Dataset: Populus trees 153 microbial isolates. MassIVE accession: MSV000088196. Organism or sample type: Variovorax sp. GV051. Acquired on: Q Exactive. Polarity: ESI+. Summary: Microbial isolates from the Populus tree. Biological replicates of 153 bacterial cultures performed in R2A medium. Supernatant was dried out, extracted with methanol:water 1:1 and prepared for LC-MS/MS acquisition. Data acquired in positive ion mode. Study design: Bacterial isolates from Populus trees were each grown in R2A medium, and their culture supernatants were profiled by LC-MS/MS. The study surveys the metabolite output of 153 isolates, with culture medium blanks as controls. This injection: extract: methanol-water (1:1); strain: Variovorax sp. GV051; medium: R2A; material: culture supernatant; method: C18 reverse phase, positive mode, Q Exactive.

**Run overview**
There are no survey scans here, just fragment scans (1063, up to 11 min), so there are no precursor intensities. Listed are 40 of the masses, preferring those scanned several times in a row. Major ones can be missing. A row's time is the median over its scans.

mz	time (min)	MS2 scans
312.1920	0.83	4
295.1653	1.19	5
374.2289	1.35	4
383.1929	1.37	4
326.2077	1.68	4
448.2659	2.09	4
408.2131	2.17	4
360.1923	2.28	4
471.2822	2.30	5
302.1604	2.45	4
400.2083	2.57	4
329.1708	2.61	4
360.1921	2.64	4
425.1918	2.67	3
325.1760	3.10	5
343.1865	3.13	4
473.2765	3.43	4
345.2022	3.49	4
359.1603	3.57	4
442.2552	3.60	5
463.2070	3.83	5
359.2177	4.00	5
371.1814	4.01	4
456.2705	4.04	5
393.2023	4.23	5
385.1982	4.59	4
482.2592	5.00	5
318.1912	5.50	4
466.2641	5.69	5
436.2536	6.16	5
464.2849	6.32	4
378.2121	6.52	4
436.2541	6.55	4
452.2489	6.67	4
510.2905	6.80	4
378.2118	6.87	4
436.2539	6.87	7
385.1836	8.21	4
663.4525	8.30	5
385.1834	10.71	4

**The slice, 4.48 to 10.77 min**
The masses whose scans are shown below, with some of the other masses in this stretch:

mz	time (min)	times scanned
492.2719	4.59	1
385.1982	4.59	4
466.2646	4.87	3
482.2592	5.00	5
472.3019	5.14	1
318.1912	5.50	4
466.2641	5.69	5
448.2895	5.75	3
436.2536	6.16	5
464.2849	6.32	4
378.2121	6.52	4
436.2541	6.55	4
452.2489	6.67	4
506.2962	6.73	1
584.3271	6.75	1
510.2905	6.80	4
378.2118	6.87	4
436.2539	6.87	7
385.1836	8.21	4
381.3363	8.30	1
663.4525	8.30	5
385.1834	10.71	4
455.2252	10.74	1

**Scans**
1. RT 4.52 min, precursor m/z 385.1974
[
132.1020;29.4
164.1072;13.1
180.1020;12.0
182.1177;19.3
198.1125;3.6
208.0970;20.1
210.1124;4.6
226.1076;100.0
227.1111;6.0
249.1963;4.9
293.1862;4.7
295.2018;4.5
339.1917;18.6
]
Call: Likely formula C18H28N2O7 ([M+H]+, ion C18H29N2O7+). Confidence 0.86.
Peaks: m/z 132.1020 C6H14NO2+; m/z 164.1072 C10H14NO+; m/z 180.1020 C10H14NO2+; m/z 182.1177 C10H16NO2+; m/z 208.0970 C11H14NO3+; m/z 210.1124 C11H16NO3+; m/z 226.1076 C11H16NO4+; m/z 249.1963 C15H25N2O+; m/z 293.1862 C16H25N2O3+; m/z 295.2018 C16H27N2O3+; m/z 339.1917 C17H27N2O5+

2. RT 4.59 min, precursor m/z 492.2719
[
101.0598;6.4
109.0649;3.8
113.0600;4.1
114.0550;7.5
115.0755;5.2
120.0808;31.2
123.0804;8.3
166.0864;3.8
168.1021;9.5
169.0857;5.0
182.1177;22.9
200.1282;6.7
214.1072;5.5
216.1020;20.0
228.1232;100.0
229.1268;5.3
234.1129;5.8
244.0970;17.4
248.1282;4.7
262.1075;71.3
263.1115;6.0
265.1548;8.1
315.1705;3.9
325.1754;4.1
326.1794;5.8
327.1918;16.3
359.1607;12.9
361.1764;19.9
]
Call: Small ions: 123.0804 C8H11O+, 115.0755 C6H11O2+, 114.0550 C5H8NO2+, 101.0598 C5H9O2+. No confident formula. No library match.

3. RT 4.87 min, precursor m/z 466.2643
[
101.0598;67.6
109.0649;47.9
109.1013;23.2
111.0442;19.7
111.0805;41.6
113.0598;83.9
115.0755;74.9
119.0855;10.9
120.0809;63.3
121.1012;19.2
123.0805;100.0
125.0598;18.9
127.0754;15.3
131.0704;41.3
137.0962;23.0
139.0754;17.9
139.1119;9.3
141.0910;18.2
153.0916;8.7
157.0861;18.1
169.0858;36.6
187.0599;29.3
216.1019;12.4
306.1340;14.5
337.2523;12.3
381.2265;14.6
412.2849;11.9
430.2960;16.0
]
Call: The ion is C21H40NO10+. Confidence 0.92.
Peaks: m/z 101.0598 C5H9O2+; m/z 109.0649 C7H9O+; m/z 109.1013 C8H13+; m/z 111.0442 C6H7O2+; m/z 111.0805 C7H11O+; m/z 113.0598 C6H9O2+; m/z 115.0755 C6H11O2+; m/z 119.0855 C9H11+; m/z 121.1012 C9H13+; m/z 123.0805 C8H11O+; m/z 125.0598 C7H9O2+; m/z 127.0754 C7H11O2+; m/z 131.0704 C6H11O3+; m/z 137.0962 C9H13O+; m/z 139.0754 C8H11O2+; m/z 139.1119 C9H15O+; m/z 141.0910 C8H13O2+; m/z 153.0916 C9H13O2+; m/z 157.0861 C8H13O3+; m/z 169.0858 C9H13O3+; m/z 187.0599 C8H11O5+; m/z 216.1019 C13H14NO2+

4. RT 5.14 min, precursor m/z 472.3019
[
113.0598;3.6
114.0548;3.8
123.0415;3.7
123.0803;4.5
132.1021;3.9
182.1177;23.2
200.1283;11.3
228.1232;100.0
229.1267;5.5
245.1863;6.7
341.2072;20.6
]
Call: Likely formula C23H41N3O7 ([M+H]+, ion C23H42N3O7+). Confidence 0.94. Class: Carboxylic acids and derivatives.
Peaks: m/z 123.0803 C8H11O+; m/z 182.1177 C10H16NO2+; m/z 200.1283 C10H18NO3+; m/z 228.1232 C11H18NO4+; m/z 245.1863 C12H25N2O3+; m/z 341.2072 C17H29N2O5+

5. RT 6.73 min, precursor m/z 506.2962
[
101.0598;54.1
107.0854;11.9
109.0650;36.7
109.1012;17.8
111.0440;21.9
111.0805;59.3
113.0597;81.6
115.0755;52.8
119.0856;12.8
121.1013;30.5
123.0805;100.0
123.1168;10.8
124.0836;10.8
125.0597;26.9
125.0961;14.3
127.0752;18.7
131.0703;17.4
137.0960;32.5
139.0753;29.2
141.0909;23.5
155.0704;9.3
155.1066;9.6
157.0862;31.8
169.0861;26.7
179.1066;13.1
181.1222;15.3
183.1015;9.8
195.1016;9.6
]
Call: The ion is C24H44NO10+. Confidence 0.97.
Peaks: m/z 101.0598 C5H9O2+; m/z 107.0854 C8H11+; m/z 109.0650 C7H9O+; m/z 109.1012 C8H13+; m/z 111.0440 C6H7O2+; m/z 111.0805 C7H11O+; m/z 113.0597 C6H9O2+; m/z 115.0755 C6H11O2+; m/z 119.0856 C9H11+; m/z 121.1013 C9H13+; m/z 123.0805 C8H11O+; m/z 123.1168 C9H15+; m/z 125.0597 C7H9O2+; m/z 125.0961 C8H13O+; m/z 127.0752 C7H11O2+; m/z 131.0703 C6H11O3+; m/z 137.0960 C9H13O+; m/z 139.0753 C8H11O2+; m/z 141.0909 C8H13O2+; m/z 155.0704 C8H11O3+; m/z 155.1066 C9H15O2+; m/z 157.0862 C8H13O3+; m/z 169.0861 C9H13O3+; m/z 179.1066 C11H15O2+; m/z 181.1222 C11H17O2+; m/z 183.1015 C10H15O3+; m/z 195.1016 C11H15O3+

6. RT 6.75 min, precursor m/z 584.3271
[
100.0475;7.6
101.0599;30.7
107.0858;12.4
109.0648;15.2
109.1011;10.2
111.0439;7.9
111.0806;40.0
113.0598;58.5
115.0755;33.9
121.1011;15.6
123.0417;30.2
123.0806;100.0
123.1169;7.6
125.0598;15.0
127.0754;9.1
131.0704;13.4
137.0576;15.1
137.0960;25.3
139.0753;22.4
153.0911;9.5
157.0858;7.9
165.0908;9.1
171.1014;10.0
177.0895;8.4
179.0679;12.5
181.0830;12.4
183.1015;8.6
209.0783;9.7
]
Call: Best ion formula, uncertain: C26H50NO13+. This ion alone may not settle the call. Confidence 0.64.
Peaks: m/z 101.0599 C5H9O2+; m/z 107.0858 C8H11+; m/z 109.0648 C7H9O+; m/z 109.1011 C8H13+; m/z 111.0439 C6H7O2+; m/z 111.0806 C7H11O+; m/z 113.0598 C6H9O2+; m/z 115.0755 C6H11O2+; m/z 121.1011 C9H13+; m/z 123.0806 C8H11O+; m/z 123.1169 C9H15+; m/z 125.0598 C7H9O2+; m/z 127.0754 C7H11O2+; m/z 131.0704 C6H11O3+; m/z 137.0960 C9H13O+; m/z 139.0753 C8H11O2+; m/z 153.0911 C9H13O2+; m/z 157.0858 C8H13O3+; m/z 165.0908 C10H13O2+; m/z 171.1014 C9H15O3+; m/z 183.1015 C10H15O3+

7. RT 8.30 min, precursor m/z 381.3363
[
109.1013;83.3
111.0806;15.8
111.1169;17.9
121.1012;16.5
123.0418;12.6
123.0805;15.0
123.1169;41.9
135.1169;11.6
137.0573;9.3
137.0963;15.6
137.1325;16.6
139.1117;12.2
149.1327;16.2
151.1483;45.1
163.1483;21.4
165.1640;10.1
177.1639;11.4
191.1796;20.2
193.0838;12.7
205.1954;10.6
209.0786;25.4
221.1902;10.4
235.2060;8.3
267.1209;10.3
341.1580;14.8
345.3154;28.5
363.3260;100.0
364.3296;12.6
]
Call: Likely formula C24H44O3 ([M+H]+, ion C24H45O3+). Confidence 0.78.
Peaks: m/z 109.1013 C8H13+; m/z 111.0806 C7H11O+; m/z 111.1169 C8H15+; m/z 121.1012 C9H13+; m/z 123.0805 C8H11O+; m/z 123.1169 C9H15+; m/z 135.1169 C10H15+; m/z 137.0963 C9H13O+; m/z 137.1325 C10H17+; m/z 139.1117 C9H15O+; m/z 149.1327 C11H17+; m/z 151.1483 C11H19+; m/z 163.1483 C12H19+; m/z 165.1640 C12H21+; m/z 177.1639 C13H21+; m/z 191.1796 C14H23+; m/z 205.1954 C15H25+; m/z 221.1902 C15H25O+; m/z 235.2060 C16H27O+; m/z 345.3154 C24H41O+; m/z 363.3260 C24H43O2+

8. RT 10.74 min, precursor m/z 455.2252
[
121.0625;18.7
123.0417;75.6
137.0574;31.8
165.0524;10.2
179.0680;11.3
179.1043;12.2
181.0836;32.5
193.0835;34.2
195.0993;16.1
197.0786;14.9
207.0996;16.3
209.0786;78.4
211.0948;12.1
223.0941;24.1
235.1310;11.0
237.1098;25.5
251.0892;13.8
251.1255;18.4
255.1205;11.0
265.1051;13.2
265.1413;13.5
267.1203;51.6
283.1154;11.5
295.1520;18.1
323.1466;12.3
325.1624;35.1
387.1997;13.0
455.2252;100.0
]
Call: Likely formula C21H36O9 ([M+Na]+, ion C21H36NaO9+). Confidence 0.91.
Peaks: m/z 121.0625 C6H10NaO+; m/z 123.0417 C5H8NaO2+; m/z 137.0574 C6H10NaO2+; m/z 165.0524 C7H10NaO3+; m/z 179.0680 C8H12NaO3+; m/z 179.1043 C9H16NaO2+; m/z 181.0836 C8H14NaO3+; m/z 193.0835 C9H14NaO3+; m/z 195.0993 C9H16NaO3+; m/z 197.0786 C8H14NaO4+; m/z 207.0996 C10H16NaO3+; m/z 209.0786 C9H14NaO4+; m/z 211.0948 C9H16NaO4+; m/z 223.0941 C10H16NaO4+; m/z 235.1310 C12H20NaO3+; m/z 237.1098 C11H18NaO4+; m/z 251.0892 C11H16NaO5+; m/z 251.1255 C12H20NaO4+; m/z 255.1205 C11H20NaO5+; m/z 265.1051 C12H18NaO5+; m/z 265.1413 C13H22NaO4+; m/z 267.1203 C12H20NaO5+; m/z 283.1154 C12H20NaO6+; m/z 295.1520 C14H24NaO5+; m/z 323.1466 C15H24NaO6+; m/z 325.1624 C15H26NaO6+; m/z 387.1997 C17H32NaO8+; m/z 455.2252 C21H36NaO9+ (precursor)

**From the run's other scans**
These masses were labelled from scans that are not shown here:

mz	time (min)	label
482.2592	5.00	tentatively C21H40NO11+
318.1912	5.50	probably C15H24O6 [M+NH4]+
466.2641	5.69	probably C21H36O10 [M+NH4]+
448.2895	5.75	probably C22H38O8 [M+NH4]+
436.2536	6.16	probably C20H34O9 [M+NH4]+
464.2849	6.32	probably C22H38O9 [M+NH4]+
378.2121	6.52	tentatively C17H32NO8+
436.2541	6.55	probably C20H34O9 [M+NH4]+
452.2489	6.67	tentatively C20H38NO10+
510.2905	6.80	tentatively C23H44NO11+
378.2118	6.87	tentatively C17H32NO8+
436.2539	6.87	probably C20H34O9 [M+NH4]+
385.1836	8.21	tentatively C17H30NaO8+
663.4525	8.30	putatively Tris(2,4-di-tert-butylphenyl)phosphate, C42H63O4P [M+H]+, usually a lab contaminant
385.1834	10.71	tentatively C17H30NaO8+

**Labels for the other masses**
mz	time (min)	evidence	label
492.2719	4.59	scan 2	unknown
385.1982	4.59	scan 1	probably C18H28N2O7 [M+H]+
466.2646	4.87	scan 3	C21H40NO10+
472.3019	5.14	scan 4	probably C23H41N3O7 [M+H]+
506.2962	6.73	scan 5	C24H44NO10+
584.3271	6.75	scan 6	tentatively C26H50NO13+
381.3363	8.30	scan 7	probably C24H44O3 [M+H]+
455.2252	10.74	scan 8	probably C21H36O9 [M+Na]+